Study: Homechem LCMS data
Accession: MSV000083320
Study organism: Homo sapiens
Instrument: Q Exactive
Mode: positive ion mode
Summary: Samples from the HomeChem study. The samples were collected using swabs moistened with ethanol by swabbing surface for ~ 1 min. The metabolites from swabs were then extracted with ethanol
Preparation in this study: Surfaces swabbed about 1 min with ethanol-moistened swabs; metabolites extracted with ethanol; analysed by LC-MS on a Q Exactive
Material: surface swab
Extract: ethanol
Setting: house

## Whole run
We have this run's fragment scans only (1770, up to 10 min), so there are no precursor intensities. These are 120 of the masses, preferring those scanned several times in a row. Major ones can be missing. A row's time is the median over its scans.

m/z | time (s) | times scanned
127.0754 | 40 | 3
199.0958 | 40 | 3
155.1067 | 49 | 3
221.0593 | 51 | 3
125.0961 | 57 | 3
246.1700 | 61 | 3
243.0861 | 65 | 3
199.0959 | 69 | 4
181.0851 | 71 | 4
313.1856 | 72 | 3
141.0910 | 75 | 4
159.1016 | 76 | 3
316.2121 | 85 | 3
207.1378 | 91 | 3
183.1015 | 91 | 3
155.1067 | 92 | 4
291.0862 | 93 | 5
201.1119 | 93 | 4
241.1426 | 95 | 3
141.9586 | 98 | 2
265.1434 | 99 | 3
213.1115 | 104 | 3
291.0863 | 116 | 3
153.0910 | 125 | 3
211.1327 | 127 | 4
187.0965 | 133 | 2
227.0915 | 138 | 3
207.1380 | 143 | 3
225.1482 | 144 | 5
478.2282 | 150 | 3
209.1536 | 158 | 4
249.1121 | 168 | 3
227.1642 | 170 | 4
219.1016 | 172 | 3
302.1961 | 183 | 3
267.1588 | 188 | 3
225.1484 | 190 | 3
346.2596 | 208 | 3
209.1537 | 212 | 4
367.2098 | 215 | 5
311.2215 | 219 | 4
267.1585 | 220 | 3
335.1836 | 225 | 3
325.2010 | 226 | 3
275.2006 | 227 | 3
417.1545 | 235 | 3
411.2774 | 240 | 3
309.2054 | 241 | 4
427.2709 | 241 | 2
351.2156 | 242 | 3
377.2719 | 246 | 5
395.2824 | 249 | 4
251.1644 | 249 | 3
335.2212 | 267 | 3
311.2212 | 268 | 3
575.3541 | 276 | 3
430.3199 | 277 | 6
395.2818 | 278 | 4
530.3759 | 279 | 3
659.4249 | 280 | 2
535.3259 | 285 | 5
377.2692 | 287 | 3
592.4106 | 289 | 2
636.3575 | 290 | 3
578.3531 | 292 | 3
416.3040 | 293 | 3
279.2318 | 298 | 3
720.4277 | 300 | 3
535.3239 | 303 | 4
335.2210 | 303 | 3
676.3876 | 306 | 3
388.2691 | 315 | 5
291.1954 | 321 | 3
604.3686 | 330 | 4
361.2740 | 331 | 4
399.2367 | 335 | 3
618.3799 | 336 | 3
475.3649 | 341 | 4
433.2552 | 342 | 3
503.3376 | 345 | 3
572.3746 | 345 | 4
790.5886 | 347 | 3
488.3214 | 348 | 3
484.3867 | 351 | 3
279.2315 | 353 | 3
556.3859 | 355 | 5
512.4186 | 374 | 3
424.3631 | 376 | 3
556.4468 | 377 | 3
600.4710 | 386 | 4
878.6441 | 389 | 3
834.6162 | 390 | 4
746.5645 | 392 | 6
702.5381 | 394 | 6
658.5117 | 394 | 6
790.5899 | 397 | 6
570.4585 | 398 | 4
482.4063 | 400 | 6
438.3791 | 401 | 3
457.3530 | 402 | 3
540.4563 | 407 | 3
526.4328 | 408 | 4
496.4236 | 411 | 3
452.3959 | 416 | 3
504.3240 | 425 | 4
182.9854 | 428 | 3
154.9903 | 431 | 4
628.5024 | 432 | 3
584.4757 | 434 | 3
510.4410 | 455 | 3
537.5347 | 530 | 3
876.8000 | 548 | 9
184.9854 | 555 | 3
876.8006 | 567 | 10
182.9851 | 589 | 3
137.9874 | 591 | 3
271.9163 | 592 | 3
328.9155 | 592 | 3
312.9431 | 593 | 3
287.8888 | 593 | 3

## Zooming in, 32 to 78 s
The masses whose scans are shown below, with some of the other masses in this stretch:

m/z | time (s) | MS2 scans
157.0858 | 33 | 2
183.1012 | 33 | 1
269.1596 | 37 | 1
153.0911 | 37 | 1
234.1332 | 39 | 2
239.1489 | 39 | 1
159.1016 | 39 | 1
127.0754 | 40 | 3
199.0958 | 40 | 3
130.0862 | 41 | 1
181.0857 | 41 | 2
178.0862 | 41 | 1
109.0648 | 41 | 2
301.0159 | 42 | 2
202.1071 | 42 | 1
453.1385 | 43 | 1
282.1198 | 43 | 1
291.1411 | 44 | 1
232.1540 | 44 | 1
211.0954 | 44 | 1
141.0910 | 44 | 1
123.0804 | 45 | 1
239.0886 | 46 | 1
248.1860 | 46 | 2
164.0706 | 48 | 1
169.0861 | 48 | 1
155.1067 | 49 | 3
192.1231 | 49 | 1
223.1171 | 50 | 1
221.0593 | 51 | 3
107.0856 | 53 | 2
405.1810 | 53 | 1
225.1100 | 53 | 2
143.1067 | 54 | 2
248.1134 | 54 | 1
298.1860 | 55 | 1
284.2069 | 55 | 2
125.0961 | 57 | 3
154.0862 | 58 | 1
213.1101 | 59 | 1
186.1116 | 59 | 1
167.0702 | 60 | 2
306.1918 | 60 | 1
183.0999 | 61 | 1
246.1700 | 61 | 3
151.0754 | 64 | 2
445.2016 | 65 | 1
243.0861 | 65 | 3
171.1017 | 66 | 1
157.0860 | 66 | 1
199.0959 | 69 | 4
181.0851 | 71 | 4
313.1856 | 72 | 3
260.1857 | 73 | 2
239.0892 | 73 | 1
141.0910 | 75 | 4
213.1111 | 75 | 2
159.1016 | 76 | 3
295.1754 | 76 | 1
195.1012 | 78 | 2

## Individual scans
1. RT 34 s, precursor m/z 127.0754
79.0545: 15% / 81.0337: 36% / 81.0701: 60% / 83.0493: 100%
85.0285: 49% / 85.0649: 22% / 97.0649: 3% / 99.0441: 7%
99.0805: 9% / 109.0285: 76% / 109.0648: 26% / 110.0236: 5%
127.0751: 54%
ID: Ion formula C7H11O2+; adduct and structure open. Confidence 0.93.
Fragment ions:
  127.0751 C7H11O2+ precursor
  109.0648 C7H9O+ (loss of H2O)
  99.0805 C6H11O+ (loss of CO)
  99.0441 C5H7O2+ (loss of C2H4)
  85.0649 C5H9O+ (loss of C2H2O)
  85.0285 C4H5O2+ (loss of C3H6)
  83.0493 C5H7O+ (loss of C2H4O)
  81.0701 C6H9+ (loss of CH2O2)
  81.0337 C5H5O+ (loss of C2H6O)
  79.0545 C6H7+ (loss of CH4O2)
Candidates for C7H10O2 [M+H]+, with the chance of each:
  0.10 5-methyl-3-oxohex-4-enal, CC(C)=CC(=O)CC=O
  0.05 5-methylcyclohexane-1,3-dione, CC1CC(=O)CC(=O)C1
  0.85 other

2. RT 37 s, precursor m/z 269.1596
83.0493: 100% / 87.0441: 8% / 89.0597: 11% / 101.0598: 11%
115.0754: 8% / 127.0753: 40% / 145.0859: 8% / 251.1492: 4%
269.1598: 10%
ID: Ion formula C11H25O7+; adduct and structure open. Confidence 1.00. Class: Organooxygen compounds.
Fragment ions:
  269.1598 C11H25O7+ precursor
  251.1492 C11H23O6+ (loss of H2O)
  145.0859 C7H13O3+
  127.0753 C7H11O2+
  115.0754 C6H11O2+
  101.0598 C5H9O2+
  89.0597 C4H9O2+
  87.0441 C4H7O2+
  83.0493 C5H7O+

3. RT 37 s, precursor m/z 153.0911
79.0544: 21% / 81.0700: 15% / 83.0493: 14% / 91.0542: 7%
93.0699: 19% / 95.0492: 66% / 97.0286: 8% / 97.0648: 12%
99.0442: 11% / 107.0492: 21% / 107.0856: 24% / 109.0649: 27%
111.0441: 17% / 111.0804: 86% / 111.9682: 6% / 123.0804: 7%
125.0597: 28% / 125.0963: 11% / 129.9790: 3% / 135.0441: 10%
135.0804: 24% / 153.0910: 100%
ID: Ion formula C9H13O2+; adduct and structure open. Confidence 1.00.
Fragment ions:
  153.0910 C9H13O2+ precursor
  135.0804 C9H11O+ (loss of H2O)
  125.0963 C8H13O+ (loss of CO)
  125.0597 C7H9O2+ (loss of C2H4)
  123.0804 C8H11O+ (loss of CH2O)
  111.0804 C7H11O+ (loss of C2H2O)
  111.0441 C6H7O2+ (loss of C3H6)
  109.0649 C7H9O+ (loss of C2H4O)
  107.0856 C8H11+ (loss of CH2O2)
  107.0492 C7H7O+ (loss of C2H6O)
  99.0442 C5H7O2+ (loss of C4H6)
  97.0648 C6H9O+ (loss of C3H4O)
  97.0286 C5H5O2+ (loss of C4H8)
  95.0492 C6H7O+ (loss of C3H6O)
  93.0699 C7H9+ (loss of C2H4O2)
  91.0542 C7H7+ (loss of C2H6O2)
  83.0493 C5H7O+ (loss of C4H6O)
  81.0700 C6H9+ (loss of C3H4O2)
  79.0544 C6H7+ (loss of C3H6O2)

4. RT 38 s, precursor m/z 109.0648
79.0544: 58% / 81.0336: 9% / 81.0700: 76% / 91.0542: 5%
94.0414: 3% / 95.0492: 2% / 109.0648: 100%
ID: Ion formula C7H9O+; adduct and structure open. Confidence 1.00.
Fragment ions:
  109.0648 C7H9O+ precursor
  91.0542 C7H7+ (loss of H2O)
  81.0700 C6H9+ (loss of CO)
  81.0336 C5H5O+ (loss of C2H4)
  79.0544 C6H7+ (loss of CH2O)

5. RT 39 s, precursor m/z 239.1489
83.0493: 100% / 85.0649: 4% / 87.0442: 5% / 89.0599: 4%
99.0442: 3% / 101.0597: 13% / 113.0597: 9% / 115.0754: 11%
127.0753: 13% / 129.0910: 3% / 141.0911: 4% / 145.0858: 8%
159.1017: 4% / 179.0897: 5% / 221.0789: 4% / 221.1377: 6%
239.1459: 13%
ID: C10H23O6+; most likely C10H22O6 as [M+H]+. No structure assigned. Confidence 0.99.
Fragment ions:
  221.1377 C10H21O5+ (loss of H2O)
  145.0858 C7H13O3+
  141.0911 C8H13O2+
  127.0753 C7H11O2+
  115.0754 C6H11O2+
  113.0597 C6H9O2+
  101.0597 C5H9O2+
  89.0599 C4H9O2+
  87.0442 C4H7O2+
  85.0649 C5H9O+
  83.0493 C5H7O+

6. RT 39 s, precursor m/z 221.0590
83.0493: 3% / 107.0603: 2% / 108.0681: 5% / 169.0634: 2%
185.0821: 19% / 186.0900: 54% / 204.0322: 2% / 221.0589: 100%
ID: Ion formula C10H10ClN4+; adduct and structure open. Confidence 1.00.
Fragment ions:
  221.0589 C10H10ClN4+ precursor
  186.0900 C10H10N4+•
  185.0821 C10H9N4+ (loss of HCl)
  108.0681 C6H8N2+•
  107.0603 C6H7N2+

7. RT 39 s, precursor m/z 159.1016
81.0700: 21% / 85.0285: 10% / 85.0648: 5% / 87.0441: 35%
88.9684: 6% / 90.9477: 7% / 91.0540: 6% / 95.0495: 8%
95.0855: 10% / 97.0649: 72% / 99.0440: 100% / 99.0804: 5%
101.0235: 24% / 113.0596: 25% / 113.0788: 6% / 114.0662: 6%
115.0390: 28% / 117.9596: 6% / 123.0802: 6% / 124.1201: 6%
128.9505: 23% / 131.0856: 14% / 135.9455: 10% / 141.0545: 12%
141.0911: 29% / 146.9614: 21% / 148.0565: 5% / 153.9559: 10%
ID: C8H15O3+; most likely C8H14O3 as [M+H]+. No structure assigned. Confidence 0.86.
Fragment ions:
  141.0911 C8H13O2+ (loss of H2O)
  123.0802 C8H11O+ (loss of 2 H2O)
  115.0390 C5H7O3+ (loss of C3H8)
  113.0596 C6H9O2+ (loss of C2H6O)
  101.0235 C4H5O3+ (loss of C4H10)
  99.0804 C6H11O+ (loss of C2H4O2)
  99.0440 C5H7O2+ (loss of C3H8O)
  97.0649 C6H9O+ (loss of C2H6O2)
  95.0855 C7H11+ (loss of CH2O2 + H2O)
  95.0495 C6H7O+
  91.0540 C7H7+
  87.0441 C4H7O2+ (loss of C4H8O)
  85.0648 C5H9O+ (loss of C3H6O2)
  85.0285 C4H5O2+ (loss of C4H10O)
  81.0700 C6H9+ (loss of C2H6O3)

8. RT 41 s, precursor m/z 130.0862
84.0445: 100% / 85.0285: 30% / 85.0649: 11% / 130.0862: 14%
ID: Ion formula C6H12NO2+; adduct and structure open. Confidence 1.00.
Fragment ions:
  130.0862 C6H12NO2+ precursor
  85.0649 C5H9O+ (loss of CH3NO)
  85.0285 C4H5O2+ (loss of C2H7N)
  84.0445 C4H6NO+ (loss of C2H6O)

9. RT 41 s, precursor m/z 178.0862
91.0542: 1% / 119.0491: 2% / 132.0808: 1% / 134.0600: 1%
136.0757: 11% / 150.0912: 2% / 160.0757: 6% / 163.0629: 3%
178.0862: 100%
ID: Ion formula C10H12NO2+; adduct and structure open. Confidence 1.00.
Fragment ions:
  178.0862 C10H12NO2+ precursor
  163.0629 C9H9NO2+•
  160.0757 C10H10NO+ (loss of H2O)
  150.0912 C9H12NO+ (loss of CO)
  136.0757 C8H10NO+ (loss of C2H2O)
  134.0600 C8H8NO+ (loss of C2H4O)
  132.0808 C9H10N+ (loss of CH2O2)
  119.0491 C8H7O+ (loss of C2H5NO)
  91.0542 C7H7+ (loss of C3H5NO2)

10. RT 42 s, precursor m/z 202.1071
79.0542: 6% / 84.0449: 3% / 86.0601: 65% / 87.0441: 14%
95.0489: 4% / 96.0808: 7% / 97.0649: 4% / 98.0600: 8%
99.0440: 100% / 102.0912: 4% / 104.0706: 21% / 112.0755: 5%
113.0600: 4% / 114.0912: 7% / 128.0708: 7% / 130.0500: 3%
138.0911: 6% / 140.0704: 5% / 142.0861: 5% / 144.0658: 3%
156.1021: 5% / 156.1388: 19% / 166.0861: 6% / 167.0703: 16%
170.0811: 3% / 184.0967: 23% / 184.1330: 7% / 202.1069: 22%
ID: Ion formula C9H16NO4+; adduct and structure open. Confidence 1.00. Class: Carboxylic acids and derivatives.
Fragment ions:
  202.1069 C9H16NO4+ precursor
  184.0967 C9H14NO3+ (loss of H2O)
  167.0703 C9H11O3+ (loss of H2O + NH3)
  166.0861 C9H12NO2+ (loss of 2 H2O)
  156.1021 C8H14NO2+ (loss of CH2O2)
  142.0861 C7H12NO2+ (loss of C2H4O2)
  140.0704 C7H10NO2+ (loss of C2H6O2)
  138.0911 C8H12NO+ (loss of CH2O2 + H2O)
  128.0708 C6H10NO2+ (loss of C3H6O2)
  114.0912 C6H12NO+ (loss of C3H4O3)
  113.0600 C6H9O2+ (loss of C3H7NO2)
  112.0755 C6H10NO+ (loss of C3H6O3)
  104.0706 C4H10NO2+ (loss of C5H6O2)
  102.0912 C5H12NO+
  99.0440 C5H7O2+
  98.0600 C5H8NO+
  96.0808 C6H10N+
  87.0441 C4H7O2+
  86.0601 C4H8NO+
  79.0542 C6H7+

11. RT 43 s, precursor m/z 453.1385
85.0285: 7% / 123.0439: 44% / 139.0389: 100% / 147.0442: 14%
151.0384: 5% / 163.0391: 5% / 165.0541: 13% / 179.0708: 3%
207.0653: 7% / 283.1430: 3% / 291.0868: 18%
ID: C21H25O11+; most likely C21H24O11 as [M+H]+. No structure assigned. Confidence 0.98.
Fragment ions:
  291.0868 C15H15O6+
  207.0653 C11H11O4+
  165.0541 C9H9O3+
  163.0391 C9H7O3+
  151.0384 C8H7O3+
  147.0442 C9H7O2+
  139.0389 C7H7O3+
  123.0439 C7H7O2+
  85.0285 C4H5O2+
Candidates for C21H24O11 [M+H]+, with the chance of each:
  0.50 Catechin 7-O-glucopyranoside, OCC1OC(Oc2cc(O)c3c(c2)OC(c2ccc(O)c(O)c2)C(O)C3)C(O)C(O)C1O
  0.17 Catechin-5-O-glucoside, OCC1OC(Oc2cc(O)cc3c2CC(O)C(c2ccc(O)c(O)c2)O3)C(O)C(O)C1O
  0.07 Catechin 4'-O-glucopyranoside, OCC1OC(Oc2ccc(C3Oc4cc(O)cc(O)c4CC3O)cc2O)C(O)C(O)C1O
  0.05 Catechin 3'-glucoside, OCC1OC(Oc2cc(C3Oc4cc(O)cc(O)c4CC3O)ccc2O)C(O)C(O)C1O
  0.21 other

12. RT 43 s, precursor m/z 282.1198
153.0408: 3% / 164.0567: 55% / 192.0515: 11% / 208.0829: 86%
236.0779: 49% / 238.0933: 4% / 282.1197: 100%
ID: C11H16N5O4+; most likely C11H15N5O4 as [M+H]+. No structure assigned. Confidence 0.95.
Fragment ions:
  282.1197 C11H16N5O4+ precursor
  238.0933 C9H12N5O3+ (loss of C2H4O)
  236.0779 C9H10N5O3+ (loss of C2H6O)
  208.0829 C8H10N5O2+ (loss of C3H6O2)
  192.0515 C7H6N5O2+ (loss of C4H10O2)
  164.0567 C6H6N5O+

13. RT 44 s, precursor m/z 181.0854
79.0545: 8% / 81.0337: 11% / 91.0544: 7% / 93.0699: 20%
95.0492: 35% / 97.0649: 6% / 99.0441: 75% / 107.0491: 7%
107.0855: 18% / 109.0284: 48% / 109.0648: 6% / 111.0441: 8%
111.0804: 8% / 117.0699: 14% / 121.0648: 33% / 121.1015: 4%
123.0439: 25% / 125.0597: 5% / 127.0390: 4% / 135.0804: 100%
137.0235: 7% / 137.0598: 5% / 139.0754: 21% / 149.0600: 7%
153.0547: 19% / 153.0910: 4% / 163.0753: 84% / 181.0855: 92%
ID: Ion formula C10H13O3+; adduct and structure open. Confidence 1.00.
Fragment ions:
  181.0855 C10H13O3+ precursor
  163.0753 C10H11O2+ (loss of H2O)
  153.0547 C8H9O3+ (loss of C2H4)
  149.0600 C9H9O2+ (loss of CH4O)
  139.0754 C8H11O2+ (loss of C2H2O)
  137.0598 C8H9O2+ (loss of C2H4O)
  137.0235 C7H5O3+ (loss of C3H8)
  135.0804 C9H11O+ (loss of CH2O2)
  127.0390 C6H7O3+ (loss of C4H6)
  125.0597 C7H9O2+ (loss of C3H4O)
  123.0439 C7H7O2+ (loss of C3H6O)
  121.0648 C8H9O+ (loss of C2H4O2)
  117.0699 C9H9+ (loss of CH2O2 + H2O)
  111.0804 C7H11O+ (loss of C3H2O2)
  111.0441 C6H7O2+ (loss of C4H6O)
  109.0648 C7H9O+ (loss of C3H4O2)
  109.0284 C6H5O2+ (loss of C4H8O)
  107.0855 C8H11+ (loss of C2H2O3)
  107.0491 C7H7O+ (loss of C3H6O2)
  99.0441 C5H7O2+ (loss of C5H6O)
  97.0649 C6H9O+ (loss of C4H4O2)
  95.0492 C6H7O+ (loss of C4H6O2)
  93.0699 C7H9+ (loss of C3H4O3)
  91.0544 C7H7+ (loss of C3H6O3)
  81.0337 C5H5O+
  79.0545 C6H7+

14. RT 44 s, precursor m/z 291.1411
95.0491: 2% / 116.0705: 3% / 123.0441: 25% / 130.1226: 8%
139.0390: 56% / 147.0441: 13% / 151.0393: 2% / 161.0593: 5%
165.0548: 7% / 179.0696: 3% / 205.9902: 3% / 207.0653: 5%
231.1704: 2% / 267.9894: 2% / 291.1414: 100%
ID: C11H24NaO7+; most likely C11H24O7 as [M+Na]+. No structure assigned. Another ion of the same compound would help confirm this. Confidence 0.91.
Fragment ions:
  291.1414 C11H24NaO7+ precursor
  139.0390 C7H7O3+
  123.0441 C7H7O2+
  95.0491 C6H7O+

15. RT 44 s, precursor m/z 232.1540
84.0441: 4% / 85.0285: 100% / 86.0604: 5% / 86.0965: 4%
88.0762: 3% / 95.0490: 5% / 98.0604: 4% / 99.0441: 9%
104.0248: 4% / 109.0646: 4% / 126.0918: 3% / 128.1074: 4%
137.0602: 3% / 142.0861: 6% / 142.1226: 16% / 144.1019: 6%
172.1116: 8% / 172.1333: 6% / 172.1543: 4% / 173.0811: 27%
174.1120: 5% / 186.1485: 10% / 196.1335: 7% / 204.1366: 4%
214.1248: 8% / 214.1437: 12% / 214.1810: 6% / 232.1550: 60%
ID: Level 3: CAR 4:0 | C11H21NO4 | [M+H]+.
Fragment ions:
  232.1550 C11H22NO4+ precursor
  214.1437 C11H20NO3+ (loss of H2O)
  196.1335 C11H18NO2+ (loss of 2 H2O)
  186.1485 C10H20NO2+ (loss of CH2O2)
  174.1120 C8H16NO3+ (loss of C3H6O)
  173.0811 C8H13O4+ (loss of C3H9N)
  172.1333 C9H18NO2+ (loss of C2H4O2)
  144.1019 C7H14NO2+ (loss of C4H8O2)
  142.1226 C8H16NO+ (loss of C3H6O3)
  142.0861 C7H12NO2+ (loss of C4H10O2)
  109.0646 C7H9O+
  99.0441 C5H7O2+
  98.0604 C5H8NO+
  95.0490 C6H7O+
  86.0965 C5H12N+
  86.0604 C4H8NO+
  85.0285 C4H5O2+
  84.0441 C4H6NO+

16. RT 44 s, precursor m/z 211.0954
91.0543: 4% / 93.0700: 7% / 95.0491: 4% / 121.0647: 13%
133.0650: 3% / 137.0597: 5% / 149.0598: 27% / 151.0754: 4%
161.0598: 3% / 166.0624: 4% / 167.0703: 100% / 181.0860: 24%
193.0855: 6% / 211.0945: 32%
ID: Level 4: C11H14O4 | [M+H]+.
Fragment ions:
  211.0945 C11H15O4+ precursor
  193.0855 C11H13O3+ (loss of H2O)
  181.0860 C10H13O3+ (loss of CH2O)
  167.0703 C9H11O3+ (loss of C2H4O)
  151.0754 C9H11O2+ (loss of C2H4O2)
  149.0598 C9H9O2+ (loss of C2H6O2)
  137.0597 C8H9O2+ (loss of C3H6O2)
  121.0647 C8H9O+ (loss of C3H6O3)
  93.0700 C7H9+

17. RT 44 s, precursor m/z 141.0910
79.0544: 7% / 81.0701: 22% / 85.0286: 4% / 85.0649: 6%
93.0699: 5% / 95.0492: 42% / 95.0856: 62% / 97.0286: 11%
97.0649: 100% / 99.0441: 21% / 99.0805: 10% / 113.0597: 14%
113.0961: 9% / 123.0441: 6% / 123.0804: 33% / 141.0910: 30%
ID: Ion formula C8H13O2+; adduct and structure open. Confidence 1.00.
Fragment ions:
  141.0910 C8H13O2+ precursor
  123.0804 C8H11O+ (loss of H2O)
  113.0961 C7H13O+ (loss of CO)
  113.0597 C6H9O2+ (loss of C2H4)
  99.0805 C6H11O+ (loss of C2H2O)
  99.0441 C5H7O2+ (loss of C3H6)
  97.0649 C6H9O+ (loss of C2H4O)
  97.0286 C5H5O2+ (loss of C3H8)
  95.0856 C7H11+ (loss of CH2O2)
  95.0492 C6H7O+ (loss of C2H6O)
  93.0699 C7H9+ (loss of CH4O2)
  85.0649 C5H9O+ (loss of C3H4O)
  85.0286 C4H5O2+ (loss of C4H8)
  81.0701 C6H9+ (loss of C2H4O2)
  79.0544 C6H7+ (loss of C2H6O2)

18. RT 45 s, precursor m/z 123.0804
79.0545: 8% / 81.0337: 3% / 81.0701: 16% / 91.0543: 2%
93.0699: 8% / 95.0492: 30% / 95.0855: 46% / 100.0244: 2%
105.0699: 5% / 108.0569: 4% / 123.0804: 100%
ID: Ion formula C8H11O+; adduct and structure open. Confidence 1.00.
Fragment ions:
  123.0804 C8H11O+ precursor
  105.0699 C8H9+ (loss of H2O)
  95.0855 C7H11+ (loss of CO)
  95.0492 C6H7O+ (loss of C2H4)
  93.0699 C7H9+ (loss of CH2O)
  91.0543 C7H7+ (loss of CH4O)
  81.0701 C6H9+ (loss of C2H2O)
  81.0337 C5H5O+ (loss of C3H6)
  79.0545 C6H7+ (loss of C2H4O)

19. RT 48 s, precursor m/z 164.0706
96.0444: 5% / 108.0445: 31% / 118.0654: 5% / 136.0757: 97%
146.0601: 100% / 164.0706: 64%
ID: C9H10NO2+; most likely C9H9NO2 as [M+H]+. No structure assigned. Confidence 0.76.
Fragment ions:
  164.0706 C9H10NO2+ precursor
  146.0601 C9H8NO+ (loss of H2O)
  136.0757 C8H10NO+ (loss of CO)
  118.0654 C8H8N+ (loss of CH2O2)
  108.0445 C6H6NO+ (loss of C3H4O)
  96.0444 C5H6NO+ (loss of C4H4O)

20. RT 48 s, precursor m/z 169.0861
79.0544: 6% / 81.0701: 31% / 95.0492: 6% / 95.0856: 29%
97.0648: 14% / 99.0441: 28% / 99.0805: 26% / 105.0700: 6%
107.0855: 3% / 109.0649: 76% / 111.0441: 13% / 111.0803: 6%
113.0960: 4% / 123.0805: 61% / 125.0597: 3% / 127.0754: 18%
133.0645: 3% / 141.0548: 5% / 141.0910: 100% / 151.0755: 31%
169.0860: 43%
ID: Ion formula C9H13O3+; adduct and structure open. Confidence 1.00.
Fragment ions:
  169.0860 C9H13O3+ precursor
  151.0755 C9H11O2+ (loss of H2O)
  141.0910 C8H13O2+ (loss of CO)
  141.0548 C7H9O3+ (loss of C2H4)
  127.0754 C7H11O2+ (loss of C2H2O)
  123.0805 C8H11O+ (loss of CH2O2)
  111.0803 C7H11O+ (loss of C2H2O2)
  111.0441 C6H7O2+ (loss of C3H6O)
  109.0649 C7H9O+ (loss of C2H4O2)
  105.0700 C8H9+ (loss of CH2O2 + H2O)
  99.0805 C6H11O+ (loss of C3H2O2)
  99.0441 C5H7O2+ (loss of C4H6O)
  97.0648 C6H9O+ (loss of C3H4O2)
  95.0856 C7H11+ (loss of C2H2O3)
  95.0492 C6H7O+ (loss of C3H6O2)
  81.0701 C6H9+ (loss of C3H4O3)
  79.0544 C6H7+ (loss of C3H6O3)

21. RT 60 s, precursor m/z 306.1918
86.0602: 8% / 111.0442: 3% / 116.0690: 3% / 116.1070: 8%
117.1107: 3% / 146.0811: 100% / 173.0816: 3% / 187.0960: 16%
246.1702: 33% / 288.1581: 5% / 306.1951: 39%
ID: C14H28NO6+; most likely C14H27NO6 as [M+H]+. No structure assigned. Confidence 0.70.
Fragment ions:
  246.1702 C12H24NO4+ (loss of C2H4O2)
  187.0960 C9H15O4+
  146.0811 C6H12NO3+
  116.1070 C6H14NO+
  86.0602 C4H8NO+

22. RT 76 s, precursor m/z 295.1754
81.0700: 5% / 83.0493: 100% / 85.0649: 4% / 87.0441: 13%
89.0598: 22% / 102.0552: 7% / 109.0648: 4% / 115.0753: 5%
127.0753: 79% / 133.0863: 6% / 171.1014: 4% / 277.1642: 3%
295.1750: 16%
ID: C13H27O7+; most likely C13H26O7 as [M+H]+. No structure assigned. Confidence 0.72.
Fragment ions:
  295.1750 C13H27O7+ precursor
  133.0863 C6H13O3+
  127.0753 C7H11O2+
  115.0753 C6H11O2+
  89.0598 C4H9O2+
  87.0441 C4H7O2+
  85.0649 C5H9O+
  83.0493 C5H7O+
  81.0700 C6H9+

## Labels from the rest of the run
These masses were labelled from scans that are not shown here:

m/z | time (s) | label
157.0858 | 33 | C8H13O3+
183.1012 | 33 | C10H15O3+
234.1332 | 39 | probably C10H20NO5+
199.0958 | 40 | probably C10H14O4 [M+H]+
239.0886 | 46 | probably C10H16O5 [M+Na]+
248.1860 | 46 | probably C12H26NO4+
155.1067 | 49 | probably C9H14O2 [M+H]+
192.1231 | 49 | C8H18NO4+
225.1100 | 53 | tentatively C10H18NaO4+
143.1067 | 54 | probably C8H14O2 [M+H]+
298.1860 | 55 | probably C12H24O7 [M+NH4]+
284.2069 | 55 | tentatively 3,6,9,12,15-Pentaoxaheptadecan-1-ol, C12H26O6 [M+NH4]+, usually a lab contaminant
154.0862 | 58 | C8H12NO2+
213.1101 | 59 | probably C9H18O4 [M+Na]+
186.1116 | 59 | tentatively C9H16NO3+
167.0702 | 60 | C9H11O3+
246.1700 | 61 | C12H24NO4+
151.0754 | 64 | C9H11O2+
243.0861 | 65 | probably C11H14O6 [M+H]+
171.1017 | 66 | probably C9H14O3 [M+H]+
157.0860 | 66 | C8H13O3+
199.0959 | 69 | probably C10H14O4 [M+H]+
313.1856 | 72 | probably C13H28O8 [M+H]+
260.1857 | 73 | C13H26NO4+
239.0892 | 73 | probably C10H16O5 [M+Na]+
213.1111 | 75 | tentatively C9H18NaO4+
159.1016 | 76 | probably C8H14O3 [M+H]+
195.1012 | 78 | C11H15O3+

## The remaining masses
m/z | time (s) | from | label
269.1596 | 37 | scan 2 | C11H25O7+
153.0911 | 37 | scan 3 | C9H13O2+
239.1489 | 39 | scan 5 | probably C10H22O6 [M+H]+
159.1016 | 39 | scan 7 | probably C8H14O3 [M+H]+
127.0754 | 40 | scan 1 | C7H11O2+
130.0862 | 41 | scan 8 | C6H12NO2+
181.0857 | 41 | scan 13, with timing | probably [M+H-H2O]+ of the molecule that gives 199.0958 (C10H14O4)
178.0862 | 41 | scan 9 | C10H12NO2+
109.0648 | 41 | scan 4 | C7H9O+
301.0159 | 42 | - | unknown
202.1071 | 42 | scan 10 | C9H16NO4+
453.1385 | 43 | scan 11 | probably C21H24O11 [M+H]+
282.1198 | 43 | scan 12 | probably C11H15N5O4 [M+H]+
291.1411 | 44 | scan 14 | probably C11H24O7 [M+Na]+
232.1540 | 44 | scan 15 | CAR 4:0, C11H21NO4 [M+H]+
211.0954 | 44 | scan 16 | probably C11H14O4 [M+H]+
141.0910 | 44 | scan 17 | C8H13O2+
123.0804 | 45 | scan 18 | C8H11O+
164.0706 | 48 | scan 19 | probably C9H9NO2 [M+H]+
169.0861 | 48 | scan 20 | C9H13O3+
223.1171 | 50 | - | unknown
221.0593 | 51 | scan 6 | C10H10ClN4+
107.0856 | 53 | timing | probably [M+H-2H2O]+ of the molecule that gives 143.1067 (C8H14O2)
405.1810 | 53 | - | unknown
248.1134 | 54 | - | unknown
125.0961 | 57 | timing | probably [M+H-H2O]+ of the molecule that gives 143.1067 (C8H14O2)
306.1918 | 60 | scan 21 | probably C14H27NO6 [M+H]+
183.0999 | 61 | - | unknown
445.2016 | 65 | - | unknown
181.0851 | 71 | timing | probably [M+H-H2O]+ of the molecule that gives 199.0959 (C10H14O4)
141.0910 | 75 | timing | probably [M+H-H2O]+ of the molecule that gives 159.1016 (C8H14O3)
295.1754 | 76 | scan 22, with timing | probably [M+H-H2O]+ of the molecule that gives 313.1856 (C13H28O8)

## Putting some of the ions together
- At 40 s, 2 masses probably come from one molecule, C10H14O4: 199.0958 [M+H]+ and 181.0857 [M+H-H2O]+.
- At 54 s, 3 masses probably come from one molecule, C8H14O2: 143.1067 [M+H]+, 125.0961 [M+H-H2O]+ and 107.0856 [M+H-2H2O]+.
- At 69 s, 2 masses probably come from one molecule, C10H14O4: 199.0959 [M+H]+ and 181.0851 [M+H-H2O]+.
- At 72 s, 2 masses probably come from one molecule, C13H28O8: 313.1856 [M+H]+ and 295.1754 [M+H-H2O]+.
- At 76 s, 2 masses probably come from one molecule, C8H14O3: 159.1016 [M+H]+ and 141.0910 [M+H-H2O]+.